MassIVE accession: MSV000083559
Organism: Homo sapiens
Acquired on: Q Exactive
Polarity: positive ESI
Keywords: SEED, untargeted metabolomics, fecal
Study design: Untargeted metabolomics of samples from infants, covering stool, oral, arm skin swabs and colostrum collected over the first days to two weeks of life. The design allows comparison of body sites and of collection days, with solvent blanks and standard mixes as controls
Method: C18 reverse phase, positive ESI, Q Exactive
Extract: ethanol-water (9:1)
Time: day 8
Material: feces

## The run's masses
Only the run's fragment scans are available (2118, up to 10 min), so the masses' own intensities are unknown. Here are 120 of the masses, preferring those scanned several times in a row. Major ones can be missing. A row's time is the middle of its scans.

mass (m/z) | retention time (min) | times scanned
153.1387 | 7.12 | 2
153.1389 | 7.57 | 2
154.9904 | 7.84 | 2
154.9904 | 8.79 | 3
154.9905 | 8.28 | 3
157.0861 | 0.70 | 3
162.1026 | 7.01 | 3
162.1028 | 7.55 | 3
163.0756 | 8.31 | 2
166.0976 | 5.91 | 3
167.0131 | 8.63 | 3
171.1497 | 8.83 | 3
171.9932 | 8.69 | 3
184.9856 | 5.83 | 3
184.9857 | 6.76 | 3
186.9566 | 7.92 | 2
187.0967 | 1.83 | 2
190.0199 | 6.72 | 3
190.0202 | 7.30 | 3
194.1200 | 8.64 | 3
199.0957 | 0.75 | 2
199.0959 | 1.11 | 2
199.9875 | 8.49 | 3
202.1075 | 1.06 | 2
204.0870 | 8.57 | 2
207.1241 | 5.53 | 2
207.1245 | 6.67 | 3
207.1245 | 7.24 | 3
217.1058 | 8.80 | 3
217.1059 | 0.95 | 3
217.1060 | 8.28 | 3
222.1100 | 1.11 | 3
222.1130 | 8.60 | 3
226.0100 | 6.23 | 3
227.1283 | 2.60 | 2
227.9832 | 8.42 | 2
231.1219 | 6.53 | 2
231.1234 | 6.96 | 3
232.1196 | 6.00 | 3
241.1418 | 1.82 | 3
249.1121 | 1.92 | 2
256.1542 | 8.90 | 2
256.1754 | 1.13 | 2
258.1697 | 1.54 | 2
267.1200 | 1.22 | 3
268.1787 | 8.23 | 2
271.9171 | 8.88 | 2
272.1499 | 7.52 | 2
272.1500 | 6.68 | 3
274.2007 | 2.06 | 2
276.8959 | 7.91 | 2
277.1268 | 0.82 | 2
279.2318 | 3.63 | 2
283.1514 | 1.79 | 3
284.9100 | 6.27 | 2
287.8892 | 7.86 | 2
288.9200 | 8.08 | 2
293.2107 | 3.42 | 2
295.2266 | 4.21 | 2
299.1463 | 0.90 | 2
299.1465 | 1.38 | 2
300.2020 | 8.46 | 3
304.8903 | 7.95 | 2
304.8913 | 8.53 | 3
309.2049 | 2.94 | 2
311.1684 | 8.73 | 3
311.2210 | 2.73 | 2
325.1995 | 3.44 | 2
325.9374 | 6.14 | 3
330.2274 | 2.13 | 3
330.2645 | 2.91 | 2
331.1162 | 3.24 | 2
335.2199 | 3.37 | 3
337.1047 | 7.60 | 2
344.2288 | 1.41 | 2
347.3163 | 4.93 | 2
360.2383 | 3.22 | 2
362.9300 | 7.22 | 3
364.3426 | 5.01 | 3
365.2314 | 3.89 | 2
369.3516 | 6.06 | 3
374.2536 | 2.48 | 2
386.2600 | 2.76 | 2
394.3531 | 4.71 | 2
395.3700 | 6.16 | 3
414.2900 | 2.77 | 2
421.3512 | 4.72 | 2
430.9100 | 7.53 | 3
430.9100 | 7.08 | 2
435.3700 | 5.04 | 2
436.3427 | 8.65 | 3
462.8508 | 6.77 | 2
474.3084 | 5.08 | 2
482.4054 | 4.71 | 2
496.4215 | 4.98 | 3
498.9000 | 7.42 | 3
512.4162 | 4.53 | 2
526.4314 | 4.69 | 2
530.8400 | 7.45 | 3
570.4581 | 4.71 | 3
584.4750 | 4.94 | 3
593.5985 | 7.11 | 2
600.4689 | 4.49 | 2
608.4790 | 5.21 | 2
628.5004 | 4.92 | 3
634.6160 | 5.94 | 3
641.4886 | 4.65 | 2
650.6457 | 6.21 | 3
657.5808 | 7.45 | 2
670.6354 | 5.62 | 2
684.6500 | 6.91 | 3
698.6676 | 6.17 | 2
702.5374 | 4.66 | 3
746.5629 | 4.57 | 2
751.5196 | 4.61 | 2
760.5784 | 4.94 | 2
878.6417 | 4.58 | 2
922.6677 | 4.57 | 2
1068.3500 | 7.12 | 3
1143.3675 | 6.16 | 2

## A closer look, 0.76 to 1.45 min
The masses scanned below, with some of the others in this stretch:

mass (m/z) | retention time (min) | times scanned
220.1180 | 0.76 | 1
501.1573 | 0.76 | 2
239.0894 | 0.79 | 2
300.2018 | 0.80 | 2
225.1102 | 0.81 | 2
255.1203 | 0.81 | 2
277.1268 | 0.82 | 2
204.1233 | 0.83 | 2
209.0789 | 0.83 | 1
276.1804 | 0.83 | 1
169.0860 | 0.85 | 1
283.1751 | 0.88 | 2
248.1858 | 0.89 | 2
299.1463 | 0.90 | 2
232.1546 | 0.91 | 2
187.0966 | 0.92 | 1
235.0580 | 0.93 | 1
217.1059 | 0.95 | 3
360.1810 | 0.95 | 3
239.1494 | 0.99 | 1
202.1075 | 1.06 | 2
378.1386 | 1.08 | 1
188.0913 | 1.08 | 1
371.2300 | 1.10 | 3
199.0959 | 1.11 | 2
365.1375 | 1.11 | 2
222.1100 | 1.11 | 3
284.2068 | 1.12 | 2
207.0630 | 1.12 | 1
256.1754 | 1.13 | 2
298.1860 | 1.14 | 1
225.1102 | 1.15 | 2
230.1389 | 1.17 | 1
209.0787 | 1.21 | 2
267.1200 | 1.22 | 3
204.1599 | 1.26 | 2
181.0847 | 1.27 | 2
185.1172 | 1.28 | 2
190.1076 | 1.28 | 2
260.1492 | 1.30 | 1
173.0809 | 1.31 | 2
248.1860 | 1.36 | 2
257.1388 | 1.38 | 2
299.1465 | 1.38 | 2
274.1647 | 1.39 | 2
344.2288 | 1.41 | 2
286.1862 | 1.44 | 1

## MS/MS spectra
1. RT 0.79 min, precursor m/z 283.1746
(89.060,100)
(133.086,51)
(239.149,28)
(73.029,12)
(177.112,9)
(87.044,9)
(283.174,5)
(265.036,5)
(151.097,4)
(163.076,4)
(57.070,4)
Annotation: Formula C12H26O7, ion [M+H]+. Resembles Hexaethylene glycol (OCCOCCOCCOCCOCCOCCO) but not peak for peak; possibly an isomer.
Fragment ions: m/z 283.174 precursor; m/z 239.149 C10H23O6+ (loss of C2H4O); m/z 177.112 C8H17O4+ (loss of C4H10O3); m/z 151.097 C6H15O4+ (loss of C6H12O3); m/z 133.086 C6H13O3+ (loss of C6H14O4); m/z 89.060 C4H9O2+ (loss of C8H18O5); m/z 87.044 C4H7O2+

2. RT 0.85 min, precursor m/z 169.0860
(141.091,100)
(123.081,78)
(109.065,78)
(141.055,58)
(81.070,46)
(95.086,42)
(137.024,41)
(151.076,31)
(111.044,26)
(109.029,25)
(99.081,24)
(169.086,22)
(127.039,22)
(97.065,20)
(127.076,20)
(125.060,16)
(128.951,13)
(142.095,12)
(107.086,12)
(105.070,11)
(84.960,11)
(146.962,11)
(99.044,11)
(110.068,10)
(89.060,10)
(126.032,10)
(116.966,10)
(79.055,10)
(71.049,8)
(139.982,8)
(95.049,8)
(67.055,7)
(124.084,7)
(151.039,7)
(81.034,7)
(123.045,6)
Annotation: Ion formula C9H13O3+; adduct and structure open.
Fragment ions: m/z 169.086 precursor; m/z 151.076 C9H11O2+ (loss of H2O); m/z 141.091 C8H13O2+ (loss of CO); m/z 141.055 C7H9O3+ (loss of C2H4); m/z 127.076 C7H11O2+ (loss of C2H2O); m/z 127.039 C6H7O3+ (loss of C3H6); m/z 126.032 C6H6O3+•; m/z 125.060 C7H9O2+ (loss of C2H4O); m/z 123.081 C8H11O+ (loss of CH2O2); m/z 123.045 C7H7O2+ (loss of C2H6O); m/z 111.044 C6H7O2+ (loss of C3H6O); m/z 109.065 C7H9O+ (loss of C2H4O2); m/z 109.029 C6H5O2+ (loss of C3H8O); m/z 107.086 C8H11+ (loss of CH2O3); m/z 105.070 C8H9+ (loss of CH2O2 + H2O); m/z 99.081 C6H11O+ (loss of C3H2O2); m/z 99.044 C5H7O2+ (loss of C4H6O); m/z 97.065 C6H9O+ (loss of C3H4O2); m/z 95.086 C7H11+ (loss of C2H2O3); m/z 95.049 C6H7O+ (loss of C3H6O2); m/z 89.060 C4H9O2+ (loss of C5H4O); m/z 81.070 C6H9+ (loss of C3H4O3); m/z 81.034 C5H5O+ (loss of C4H8O2); m/z 79.055 C6H7+ (loss of C3H6O3); m/z 71.049 C4H7O+ (loss of C5H6O2); m/z 67.055 C5H7+ (loss of C4H6O3)

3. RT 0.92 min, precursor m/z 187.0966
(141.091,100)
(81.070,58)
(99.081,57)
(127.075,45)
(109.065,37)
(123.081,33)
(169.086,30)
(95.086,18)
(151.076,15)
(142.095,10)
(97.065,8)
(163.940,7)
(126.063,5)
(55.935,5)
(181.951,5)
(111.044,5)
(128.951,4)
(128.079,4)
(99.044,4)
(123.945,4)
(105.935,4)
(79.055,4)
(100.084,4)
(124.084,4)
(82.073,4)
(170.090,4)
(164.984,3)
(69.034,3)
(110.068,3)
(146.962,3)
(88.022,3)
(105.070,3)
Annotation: Ion formula C9H15O4+; adduct and structure open.
Fragment ions: m/z 169.086 C9H13O3+ (loss of H2O); m/z 151.076 C9H11O2+ (loss of 2 H2O); m/z 141.091 C8H13O2+ (loss of CH2O2); m/z 127.075 C7H11O2+ (loss of C2H4O2); m/z 123.081 C8H11O+ (loss of CH2O2 + H2O); m/z 111.044 C6H7O2+ (loss of C3H8O2); m/z 109.065 C7H9O+ (loss of C2H6O3); m/z 99.081 C6H11O+ (loss of C3H4O3); m/z 99.044 C5H7O2+ (loss of C4H8O2); m/z 97.065 C6H9O+ (loss of C3H6O3); m/z 95.086 C7H11+ (loss of C2H4O4); m/z 81.070 C6H9+ (loss of C3H6O4)

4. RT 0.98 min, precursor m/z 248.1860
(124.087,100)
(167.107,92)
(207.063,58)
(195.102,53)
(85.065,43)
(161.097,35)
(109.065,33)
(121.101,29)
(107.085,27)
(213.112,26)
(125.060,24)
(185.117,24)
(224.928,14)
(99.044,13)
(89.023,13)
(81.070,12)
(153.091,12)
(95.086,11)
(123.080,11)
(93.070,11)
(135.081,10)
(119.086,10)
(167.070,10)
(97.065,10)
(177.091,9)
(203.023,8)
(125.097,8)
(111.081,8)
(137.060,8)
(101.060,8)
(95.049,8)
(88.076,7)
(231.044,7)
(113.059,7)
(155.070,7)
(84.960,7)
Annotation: Ion C12H26NO4+, likely [M+NH4]+ of C12H22O4; structure open.
Fragment ions: m/z 185.117 C10H17O3+; m/z 167.107 C10H15O2+; m/z 153.091 C9H13O2+; m/z 135.081 C9H11O+; m/z 125.097 C8H13O+; m/z 125.060 C7H9O2+; m/z 123.080 C8H11O+; m/z 121.101 C9H13+; m/z 119.086 C9H11+; m/z 113.059 C6H9O2+; m/z 111.081 C7H11O+; m/z 109.065 C7H9O+; m/z 107.085 C8H11+; m/z 101.060 C5H9O2+ (loss of C7H17NO2); m/z 99.044 C5H7O2+; m/z 97.065 C6H9O+; m/z 95.086 C7H11+; m/z 95.049 C6H7O+; m/z 93.070 C7H9+; m/z 89.023 C3H5O3+ (loss of C9H21NO); m/z 85.065 C5H9O+ (loss of C7H17NO3); m/z 81.070 C6H9+

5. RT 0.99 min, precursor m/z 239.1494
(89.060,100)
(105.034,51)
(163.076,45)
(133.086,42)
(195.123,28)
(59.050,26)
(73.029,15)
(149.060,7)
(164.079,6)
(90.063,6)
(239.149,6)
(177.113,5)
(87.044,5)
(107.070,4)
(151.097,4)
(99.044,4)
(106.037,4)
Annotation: Ion formula C10H23O6+; adduct and structure open. Likely class: Organooxygen compounds. Possibly formed in the source.
Fragment ions: m/z 239.149 precursor; m/z 195.123 C8H19O5+ (loss of C2H4O); m/z 177.113 C8H17O4+ (loss of C2H6O2); m/z 133.086 C6H13O3+ (loss of C4H10O3); m/z 105.034 C7H5O+; m/z 89.060 C4H9O2+ (loss of C6H14O4); m/z 87.044 C4H7O2+; m/z 73.029 C3H5O2+; m/z 59.050 C3H7O+ (loss of C7H16O5)

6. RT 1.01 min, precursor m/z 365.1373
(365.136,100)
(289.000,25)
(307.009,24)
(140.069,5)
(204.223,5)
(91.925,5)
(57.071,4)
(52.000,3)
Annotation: Ion formula probably C20H22NaO5+. This scan alone may not settle the call.

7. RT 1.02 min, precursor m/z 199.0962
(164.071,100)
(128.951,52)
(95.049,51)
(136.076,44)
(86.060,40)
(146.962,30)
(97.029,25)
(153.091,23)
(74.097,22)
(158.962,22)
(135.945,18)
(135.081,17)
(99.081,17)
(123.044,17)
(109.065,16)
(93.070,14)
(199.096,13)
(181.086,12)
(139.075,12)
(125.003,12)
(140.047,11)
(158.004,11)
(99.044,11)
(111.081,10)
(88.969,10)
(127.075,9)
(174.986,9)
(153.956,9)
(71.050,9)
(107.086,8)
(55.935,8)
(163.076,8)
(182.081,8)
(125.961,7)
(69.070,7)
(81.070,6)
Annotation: Ion C10H15O4+, likely [M+H]+ of C10H14O4; structure open. Much of the strong signal is not assigned to this ion.

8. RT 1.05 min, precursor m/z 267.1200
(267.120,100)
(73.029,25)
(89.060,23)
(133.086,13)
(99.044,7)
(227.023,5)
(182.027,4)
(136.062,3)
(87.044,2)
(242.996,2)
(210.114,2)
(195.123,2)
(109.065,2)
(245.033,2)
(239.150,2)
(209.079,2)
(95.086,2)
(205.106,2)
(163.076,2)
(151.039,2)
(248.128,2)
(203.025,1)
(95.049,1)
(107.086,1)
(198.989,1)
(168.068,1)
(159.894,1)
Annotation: Ion formula probably C12H20NaO5+. This scan alone may not settle the call.
Fragment ions: m/z 267.120 precursor; m/z 209.079 C9H14NaO4+ (loss of C3H6O); m/z 205.106 C9H17O5+ (loss of C3H3Na); m/z 195.123 C8H19O5+ (loss of C4HNa); m/z 163.076 C10H11O2+; m/z 133.086 C6H13O3+ (loss of C6H7NaO2); m/z 109.065 C7H9O+ (loss of C5H11NaO4); m/z 107.086 C8H11+ (loss of C4H9NaO5); m/z 99.044 C5H7O2+ (loss of C7H13NaO3); m/z 95.086 C7H11+ (loss of C5H9NaO5); m/z 95.049 C6H7O+ (loss of C6H13NaO4); m/z 89.060 C4H9O2+ (loss of C8H11NaO3); m/z 87.044 C4H7O2+ (loss of C8H13NaO3); m/z 73.029 C3H5O2+ (loss of C9H15NaO3)

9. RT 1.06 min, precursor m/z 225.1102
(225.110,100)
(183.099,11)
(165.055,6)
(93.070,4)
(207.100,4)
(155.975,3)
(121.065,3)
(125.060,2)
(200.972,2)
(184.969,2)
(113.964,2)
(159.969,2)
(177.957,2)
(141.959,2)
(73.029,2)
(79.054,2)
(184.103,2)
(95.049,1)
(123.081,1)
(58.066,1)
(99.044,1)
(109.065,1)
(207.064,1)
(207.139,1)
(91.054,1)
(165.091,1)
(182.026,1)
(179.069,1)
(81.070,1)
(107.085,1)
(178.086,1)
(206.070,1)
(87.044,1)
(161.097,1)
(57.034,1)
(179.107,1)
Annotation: Ion C10H18NaO4+, likely [M+Na]+ of C10H18O4; structure open. This scan alone may not settle the call.
Fragment ions: m/z 225.110 precursor; m/z 207.100 C10H16NaO3+ (loss of H2O); m/z 183.099 C8H16NaO3+ (loss of C2H2O); m/z 179.069 C8H12NaO3+ (loss of C2H6O); m/z 165.091 C10H13O2+; m/z 125.060 C7H9O2+; m/z 123.081 C8H11O+; m/z 121.065 C8H9O+; m/z 109.065 C7H9O+; m/z 107.085 C8H11+; m/z 99.044 C5H7O2+ (loss of C5H11NaO2); m/z 95.049 C6H7O+; m/z 93.070 C7H9+; m/z 91.054 C7H7+; m/z 87.044 C4H7O2+ (loss of C6H11NaO2); m/z 81.070 C6H9+ (loss of C4H9NaO4); m/z 79.054 C6H7+; m/z 73.029 C3H5O2+ (loss of C7H13NaO2); m/z 57.034 C3H5O+ (loss of C7H13NaO3)

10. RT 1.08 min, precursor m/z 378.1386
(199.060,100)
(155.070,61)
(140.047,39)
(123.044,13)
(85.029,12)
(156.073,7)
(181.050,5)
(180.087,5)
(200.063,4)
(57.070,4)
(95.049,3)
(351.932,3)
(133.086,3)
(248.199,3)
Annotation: [M+NH4]+ of C15H20O10: Glucosyringic acid, COc1cc(C(=O)O)cc(OC)c1OC1OC(CO)C(O)C(O)C1O, or an isomer much like it.
Fragment ions: m/z 199.060 C9H11O5+ (loss of C6H13NO5); m/z 181.050 C9H9O4+ (loss of C6H15NO6); m/z 180.087 C6H14NO5+ (loss of C9H10O5); m/z 155.070 C8H11O3+; m/z 140.047 C7H8O3+•; m/z 123.044 C7H7O2+; m/z 85.029 C4H5O2+
Possible structures for C15H20O10 [M+NH4]+ (probability): 0.40 Glucosyringic acid, COc1cc(C(=O)O)cc(OC)c1OC1OC(CO)C(O)C(O)C1O; 0.12 Benzoic acid + 1O, 2MeO, O-Hex, COc1cc(C(=O)OC2OC(CO)C(O)C(O)C2O)cc(OC)c1O; 0.48 other

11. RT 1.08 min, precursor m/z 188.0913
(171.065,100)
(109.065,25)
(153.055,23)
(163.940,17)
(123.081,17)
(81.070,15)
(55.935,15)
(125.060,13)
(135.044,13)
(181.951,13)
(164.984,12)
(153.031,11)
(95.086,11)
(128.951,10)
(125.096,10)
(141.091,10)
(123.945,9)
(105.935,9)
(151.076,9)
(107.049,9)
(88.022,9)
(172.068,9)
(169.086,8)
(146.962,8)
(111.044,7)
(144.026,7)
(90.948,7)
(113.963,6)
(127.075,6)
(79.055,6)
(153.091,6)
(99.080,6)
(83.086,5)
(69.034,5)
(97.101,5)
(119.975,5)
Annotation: Ion C8H14NO4+, likely [M+NH4]+ of C8H10O4; structure open.
Fragment ions: m/z 171.065 C8H11O4+ (loss of NH3); m/z 153.055 C8H9O3+ (loss of H2O + NH3); m/z 135.044 C8H7O2+ (loss of 2 H2O + NH3); m/z 127.075 C7H11O2+ (loss of CH3NO2); m/z 125.060 C7H9O2+ (loss of CH5NO2); m/z 111.044 C6H7O2+ (loss of C2H7NO2); m/z 109.065 C7H9O+ (loss of CH5NO3); m/z 107.049 C7H7O+; m/z 99.080 C6H11O+ (loss of C2H3NO3); m/z 97.101 C7H13+ (loss of CHNO4); m/z 95.086 C7H11+ (loss of CH3NO4); m/z 83.086 C6H11+ (loss of C2H3NO4); m/z 81.070 C6H9+ (loss of C2H5NO4); m/z 79.055 C6H7+ (loss of C2H7NO4); m/z 69.034 C4H5O+ (loss of C4H9NO3)

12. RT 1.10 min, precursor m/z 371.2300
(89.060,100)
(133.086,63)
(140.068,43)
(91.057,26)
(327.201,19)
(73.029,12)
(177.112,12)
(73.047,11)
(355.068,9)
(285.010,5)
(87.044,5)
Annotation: [M+H]+ of C16H34O9; best candidate, uncertain: Octaethylene glycol, OCCOCCOCCOCCOCCOCCOCCOCCO. Likely class: Organooxygen compounds.
Fragment ions: m/z 327.201 C14H31O8+ (loss of C2H4O); m/z 177.112 C8H17O4+ (loss of C8H18O5); m/z 133.086 C6H13O3+; m/z 89.060 C4H9O2+; m/z 87.044 C4H7O2+; m/z 73.029 C3H5O2+
Possible structures for C16H34O9 [M+H]+ (probability): 0.51 Octaethylene glycol, OCCOCCOCCOCCOCCOCCOCCOCCO; 0.49 other

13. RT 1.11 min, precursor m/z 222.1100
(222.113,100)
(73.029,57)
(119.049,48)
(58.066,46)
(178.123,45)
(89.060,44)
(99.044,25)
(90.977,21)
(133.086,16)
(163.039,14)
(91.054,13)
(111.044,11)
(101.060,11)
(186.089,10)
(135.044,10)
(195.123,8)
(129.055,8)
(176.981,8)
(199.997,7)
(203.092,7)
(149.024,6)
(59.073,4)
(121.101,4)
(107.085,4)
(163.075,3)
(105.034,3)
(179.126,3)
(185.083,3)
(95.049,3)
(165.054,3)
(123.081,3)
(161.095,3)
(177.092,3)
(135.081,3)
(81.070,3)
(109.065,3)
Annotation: Ion C12H16NO3+, likely [M+H]+ of C12H15NO3; structure open.
Fragment ions: m/z 222.113 precursor; m/z 178.123 C11H16NO+ (loss of CO2); m/z 177.092 C11H13O2+ (loss of CH3NO); m/z 165.054 C9H9O3+ (loss of C3H7N); m/z 163.075 C10H11O2+ (loss of C2H5NO); m/z 163.039 C9H7O3+ (loss of C3H9N); m/z 149.024 C8H5O3+ (loss of C4H11N); m/z 135.081 C9H11O+ (loss of C3H5NO2); m/z 135.044 C8H7O2+ (loss of C4H9NO); m/z 129.055 C6H9O3+ (loss of C6H7N); m/z 123.081 C8H11O+ (loss of C4H5NO2); m/z 121.101 C9H13+ (loss of C3H3NO3); m/z 119.049 C8H7O+ (loss of C4H9NO2); m/z 111.044 C6H7O2+ (loss of C6H9NO); m/z 109.065 C7H9O+ (loss of C5H7NO2); m/z 107.085 C8H11+ (loss of C4H5NO3); m/z 105.034 C7H5O+ (loss of C5H11NO2); m/z 101.060 C5H9O2+ (loss of C7H7NO); m/z 99.044 C5H7O2+ (loss of C7H9NO); m/z 95.049 C6H7O+ (loss of C6H9NO2); m/z 91.054 C7H7+ (loss of C5H9NO3); m/z 81.070 C6H9+ (loss of C6H7NO3); m/z 73.029 C3H5O2+ (loss of C9H11NO); m/z 58.066 C3H8N+ (loss of C9H8O3)

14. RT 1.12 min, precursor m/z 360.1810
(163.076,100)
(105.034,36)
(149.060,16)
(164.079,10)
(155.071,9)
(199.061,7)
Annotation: [M+NH4]+ of C20H22O5; best candidate, uncertain: Di(propylene glycol) dibenzoate, CC(COCC(C)OC(=O)c1ccccc1)OC(=O)c1ccccc1. Likely class: Benzene and substituted derivatives.
Fragment ions: m/z 199.061 C9H11O5+ (loss of C11H15N); m/z 163.076 C10H11O2+ (loss of C10H15NO3); m/z 155.071 C8H11O3+; m/z 149.060 C9H9O2+; m/z 105.034 C7H5O+
Possible structures for C20H22O5 [M+NH4]+ (probability): 0.62 Di(propylene glycol) dibenzoate, CC(COCC(C)OC(=O)c1ccccc1)OC(=O)c1ccccc1; 0.14 2-(2-benzoyloxypropoxy)propyl benzoate, CC(COC(=O)c1ccccc1)OCC(C)OC(=O)c1ccccc1; 0.06 2-(1-benzoyloxypropan-2-yloxy)propyl benzoate, CC(COC(=O)c1ccccc1)OC(C)COC(=O)c1ccccc1; 0.04 3-(3-benzoyloxypropoxy)propyl benzoate, O=C(OCCCOCCCOC(=O)c1ccccc1)c1ccccc1; 0.14 other

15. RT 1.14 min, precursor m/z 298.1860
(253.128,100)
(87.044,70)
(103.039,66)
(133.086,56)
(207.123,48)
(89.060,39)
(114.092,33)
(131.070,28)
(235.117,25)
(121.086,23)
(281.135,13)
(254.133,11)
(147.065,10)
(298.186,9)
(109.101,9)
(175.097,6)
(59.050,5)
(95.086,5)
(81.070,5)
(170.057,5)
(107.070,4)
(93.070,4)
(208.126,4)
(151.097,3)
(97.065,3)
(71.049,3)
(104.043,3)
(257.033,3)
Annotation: Ion formula C12H28NO7+; adduct and structure open. Likely class: Carboxylic acids and derivatives.
Fragment ions: m/z 298.186 precursor; m/z 253.128 C10H21O7+ (loss of C2H7N); m/z 235.117 C10H19O6+; m/z 207.123 C9H19O5+ (loss of C3H9NO2); m/z 147.065 C6H11O4+; m/z 133.086 C6H13O3+ (loss of C6H15NO4); m/z 131.070 C6H11O3+; m/z 121.086 C5H13O3+ (loss of C7H15NO4); m/z 109.101 C8H13+; m/z 107.070 C4H11O3+ (loss of C8H17NO4); m/z 103.039 C4H7O3+; m/z 95.086 C7H11+; m/z 89.060 C4H9O2+; m/z 87.044 C4H7O2+; m/z 81.070 C6H9+; m/z 59.050 C3H7O+

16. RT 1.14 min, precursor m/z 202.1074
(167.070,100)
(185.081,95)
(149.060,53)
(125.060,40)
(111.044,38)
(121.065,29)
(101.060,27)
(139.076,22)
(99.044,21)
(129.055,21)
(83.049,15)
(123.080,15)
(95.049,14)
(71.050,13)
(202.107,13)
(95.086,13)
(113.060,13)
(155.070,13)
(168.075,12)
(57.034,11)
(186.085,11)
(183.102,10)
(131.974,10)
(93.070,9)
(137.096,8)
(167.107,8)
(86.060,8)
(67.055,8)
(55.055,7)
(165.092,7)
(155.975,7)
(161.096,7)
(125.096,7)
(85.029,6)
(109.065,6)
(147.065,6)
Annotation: Ion formula C9H16NO4+; adduct and structure open.
Fragment ions: m/z 202.107 precursor; m/z 185.081 C9H13O4+ (loss of NH3); m/z 167.070 C9H11O3+ (loss of H2O + NH3); m/z 155.070 C8H11O3+ (loss of CH5NO); m/z 149.060 C9H9O2+ (loss of 2 H2O + NH3); m/z 147.065 C6H11O4+ (loss of C3H5N); m/z 139.076 C8H11O2+ (loss of CH5NO2); m/z 129.055 C6H9O3+ (loss of C3H7NO); m/z 125.096 C8H13O+ (loss of CH3NO3); m/z 125.060 C7H9O2+ (loss of C2H7NO2); m/z 123.080 C8H11O+ (loss of CH5NO3); m/z 121.065 C8H9O+; m/z 113.060 C6H9O2+ (loss of C3H7NO2); m/z 111.044 C6H7O2+ (loss of C3H9NO2); m/z 109.065 C7H9O+ (loss of C2H7NO3); m/z 101.060 C5H9O2+ (loss of C4H7NO2); m/z 99.044 C5H7O2+ (loss of C4H9NO2); m/z 95.086 C7H11+ (loss of C2H5NO4); m/z 95.049 C6H7O+ (loss of C3H9NO3); m/z 93.070 C7H9+ (loss of C2H7NO4); m/z 85.029 C4H5O2+ (loss of C5H11NO2); m/z 83.049 C5H7O+ (loss of C4H9NO3); m/z 71.050 C4H7O+ (loss of C5H9NO3); m/z 67.055 C5H7+ (loss of C4H9NO4); m/z 57.034 C3H5O+ (loss of C6H11NO3); m/z 55.055 C4H7+ (loss of C5H9NO4)

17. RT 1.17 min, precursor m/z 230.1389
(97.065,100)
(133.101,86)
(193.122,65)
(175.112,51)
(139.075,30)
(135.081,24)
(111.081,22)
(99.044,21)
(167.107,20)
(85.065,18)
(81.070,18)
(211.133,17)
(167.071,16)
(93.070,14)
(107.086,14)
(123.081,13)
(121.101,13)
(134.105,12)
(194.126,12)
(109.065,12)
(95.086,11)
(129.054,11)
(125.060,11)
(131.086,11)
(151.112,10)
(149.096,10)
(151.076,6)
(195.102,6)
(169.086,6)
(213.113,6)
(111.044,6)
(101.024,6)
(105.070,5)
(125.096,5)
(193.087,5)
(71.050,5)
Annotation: Ion C11H20NO4+, likely [M+NH4]+ of C11H16O4; structure open.
Fragment ions: m/z 213.113 C11H17O4+ (loss of NH3); m/z 195.102 C11H15O3+ (loss of H2O + NH3); m/z 169.086 C9H13O3+ (loss of C2H7NO); m/z 167.107 C10H15O2+ (loss of CH5NO2); m/z 167.071 C9H11O3+; m/z 151.112 C10H15O+ (loss of CH5NO3); m/z 151.076 C9H11O2+; m/z 149.096 C10H13O+; m/z 139.075 C8H11O2+ (loss of C3H9NO2); m/z 135.081 C9H11O+; m/z 133.101 C10H13+; m/z 131.086 C10H11+; m/z 129.054 C6H9O3+ (loss of C5H11NO); m/z 125.096 C8H13O+ (loss of C3H7NO3); m/z 125.060 C7H9O2+ (loss of C4H11NO2); m/z 123.081 C8H11O+ (loss of C3H9NO3); m/z 121.101 C9H13+ (loss of C2H7NO4); m/z 111.081 C7H11O+ (loss of C4H9NO3); m/z 111.044 C6H7O2+ (loss of C5H13NO2); m/z 109.065 C7H9O+ (loss of C4H11NO3); m/z 107.086 C8H11+ (loss of C3H9NO4); m/z 105.070 C8H9+; m/z 101.024 C4H5O3+ (loss of C7H15NO); m/z 99.044 C5H7O2+ (loss of C6H13NO2); m/z 97.065 C6H9O+ (loss of C5H11NO3); m/z 95.086 C7H11+ (loss of C4H9NO4); m/z 93.070 C7H9+ (loss of C4H11NO4); m/z 85.065 C5H9O+ (loss of C6H11NO3); m/z 81.070 C6H9+ (loss of C5H11NO4); m/z 71.050 C4H7O+ (loss of C7H13NO3)

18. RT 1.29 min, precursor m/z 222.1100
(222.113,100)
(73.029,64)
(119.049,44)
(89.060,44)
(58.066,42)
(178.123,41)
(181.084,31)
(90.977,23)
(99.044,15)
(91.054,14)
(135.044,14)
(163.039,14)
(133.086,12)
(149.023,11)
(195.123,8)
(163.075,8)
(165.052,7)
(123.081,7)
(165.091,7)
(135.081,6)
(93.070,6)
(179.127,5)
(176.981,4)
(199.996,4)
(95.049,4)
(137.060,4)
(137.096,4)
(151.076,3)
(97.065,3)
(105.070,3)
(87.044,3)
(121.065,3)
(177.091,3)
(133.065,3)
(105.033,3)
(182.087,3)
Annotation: Ion formula C12H16NO3+; adduct and structure open.
Fragment ions: m/z 222.113 precursor; m/z 178.123 C11H16NO+ (loss of CO2); m/z 177.091 C11H13O2+ (loss of CH3NO); m/z 165.091 C10H13O2+ (loss of C2H3NO); m/z 163.075 C10H11O2+ (loss of C2H5NO); m/z 163.039 C9H7O3+ (loss of C3H9N); m/z 151.076 C9H11O2+ (loss of C3H5NO); m/z 149.023 C8H5O3+ (loss of C4H11N); m/z 137.096 C9H13O+ (loss of C3H3NO2); m/z 137.060 C8H9O2+ (loss of C4H7NO); m/z 135.081 C9H11O+ (loss of C3H5NO2); m/z 135.044 C8H7O2+ (loss of C4H9NO); m/z 133.065 C9H9O+ (loss of C3H7NO2); m/z 123.081 C8H11O+ (loss of C4H5NO2); m/z 121.065 C8H9O+ (loss of C4H7NO2); m/z 119.049 C8H7O+ (loss of C4H9NO2); m/z 105.070 C8H9+ (loss of C4H7NO3); m/z 105.033 C7H5O+ (loss of C5H11NO2); m/z 99.044 C5H7O2+ (loss of C7H9NO); m/z 97.065 C6H9O+ (loss of C6H7NO2); m/z 95.049 C6H7O+ (loss of C6H9NO2); m/z 93.070 C7H9+ (loss of C5H7NO3); m/z 91.054 C7H7+ (loss of C5H9NO3); m/z 87.044 C4H7O2+ (loss of C8H9NO); m/z 73.029 C3H5O2+ (loss of C9H11NO); m/z 58.066 C3H8N+ (loss of C9H8O3)

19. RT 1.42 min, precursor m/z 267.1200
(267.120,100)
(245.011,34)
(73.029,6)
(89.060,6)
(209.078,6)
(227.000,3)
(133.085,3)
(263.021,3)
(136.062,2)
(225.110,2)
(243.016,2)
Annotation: Ion formula probably C12H20NaO5+. This scan alone may not settle the call.

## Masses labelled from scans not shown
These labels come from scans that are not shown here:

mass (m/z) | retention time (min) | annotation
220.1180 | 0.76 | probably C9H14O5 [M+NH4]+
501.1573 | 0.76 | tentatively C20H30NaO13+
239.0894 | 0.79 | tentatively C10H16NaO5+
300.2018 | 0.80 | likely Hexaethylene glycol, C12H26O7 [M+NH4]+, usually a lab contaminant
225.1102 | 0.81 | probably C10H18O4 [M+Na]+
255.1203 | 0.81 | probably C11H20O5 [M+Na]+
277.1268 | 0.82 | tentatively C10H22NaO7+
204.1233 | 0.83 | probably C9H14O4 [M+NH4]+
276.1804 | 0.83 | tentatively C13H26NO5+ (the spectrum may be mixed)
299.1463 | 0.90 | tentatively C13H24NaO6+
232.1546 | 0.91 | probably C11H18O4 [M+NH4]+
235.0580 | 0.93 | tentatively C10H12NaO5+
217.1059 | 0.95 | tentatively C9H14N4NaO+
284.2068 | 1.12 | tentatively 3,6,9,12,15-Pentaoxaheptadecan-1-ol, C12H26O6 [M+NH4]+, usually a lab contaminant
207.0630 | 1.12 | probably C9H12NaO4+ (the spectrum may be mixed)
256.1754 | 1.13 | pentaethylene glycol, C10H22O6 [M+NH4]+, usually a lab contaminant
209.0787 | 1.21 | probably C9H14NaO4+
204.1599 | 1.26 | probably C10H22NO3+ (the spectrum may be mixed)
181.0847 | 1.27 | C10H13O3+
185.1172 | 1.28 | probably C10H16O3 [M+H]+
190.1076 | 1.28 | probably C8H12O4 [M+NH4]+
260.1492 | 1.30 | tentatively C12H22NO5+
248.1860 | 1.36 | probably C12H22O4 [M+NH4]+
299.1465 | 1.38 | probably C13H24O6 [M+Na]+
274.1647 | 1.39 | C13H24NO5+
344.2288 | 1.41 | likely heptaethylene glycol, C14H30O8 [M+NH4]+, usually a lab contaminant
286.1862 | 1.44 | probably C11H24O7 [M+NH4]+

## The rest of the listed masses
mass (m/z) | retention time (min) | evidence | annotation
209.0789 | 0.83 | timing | probably [M+Na]+ of the molecule that gives 204.1233 (C9H14O4)
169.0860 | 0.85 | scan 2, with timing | probably [M+H-H2O]+ of the molecule that gives 204.1233 (C9H14O4)
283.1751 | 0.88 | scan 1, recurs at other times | tentatively Hexaethylene glycol or an isomer, C12H26O7 [M+H]+, usually a lab contaminant (perhaps background, or a peak's tail)
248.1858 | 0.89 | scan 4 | probably C12H22O4 [M+NH4]+
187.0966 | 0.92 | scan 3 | C9H15O4+
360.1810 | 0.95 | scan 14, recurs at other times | tentatively Di(propylene glycol) dibenzoate, C20H22O5 [M+NH4]+, usually a lab contaminant (perhaps background, or a peak's tail)
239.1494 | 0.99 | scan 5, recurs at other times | C10H23O6+ (perhaps background, or a peak's tail)
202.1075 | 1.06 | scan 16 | C9H16NO4+
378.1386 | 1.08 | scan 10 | Glucosyringic acid or an isomer, C15H20O10 [M+NH4]+
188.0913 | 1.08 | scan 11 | probably C8H10O4 [M+NH4]+
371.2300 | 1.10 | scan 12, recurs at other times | tentatively Octaethylene glycol, C16H34O9 [M+H]+, usually a lab contaminant (perhaps background, or a peak's tail)
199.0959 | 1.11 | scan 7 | probably C10H14O4 [M+H]+ (the spectrum may be mixed)
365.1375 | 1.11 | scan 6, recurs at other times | tentatively C20H22NaO5+ (perhaps background, or a peak's tail)
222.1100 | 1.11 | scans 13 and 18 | probably C12H15NO3 [M+H]+
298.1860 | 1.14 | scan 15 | C12H28NO7+
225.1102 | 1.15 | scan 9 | probably C10H18O4 [M+Na]+
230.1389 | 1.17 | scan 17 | probably C11H16O4 [M+NH4]+
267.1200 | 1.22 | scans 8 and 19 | tentatively C12H20NaO5+
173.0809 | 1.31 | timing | probably [M+H]+ of the molecule that gives 190.1076 (C8H12O4)
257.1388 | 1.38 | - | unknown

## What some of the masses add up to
- At 0.83 min, 3 masses probably come from one molecule, C9H14O4: 204.1233 [M+NH4]+, 209.0789 [M+Na]+ and 169.0860 [M+H-H2O]+.
- At 1.28 min, 2 masses probably come from one molecule, C8H12O4: 190.1076 [M+NH4]+ and 173.0809 [M+H]+.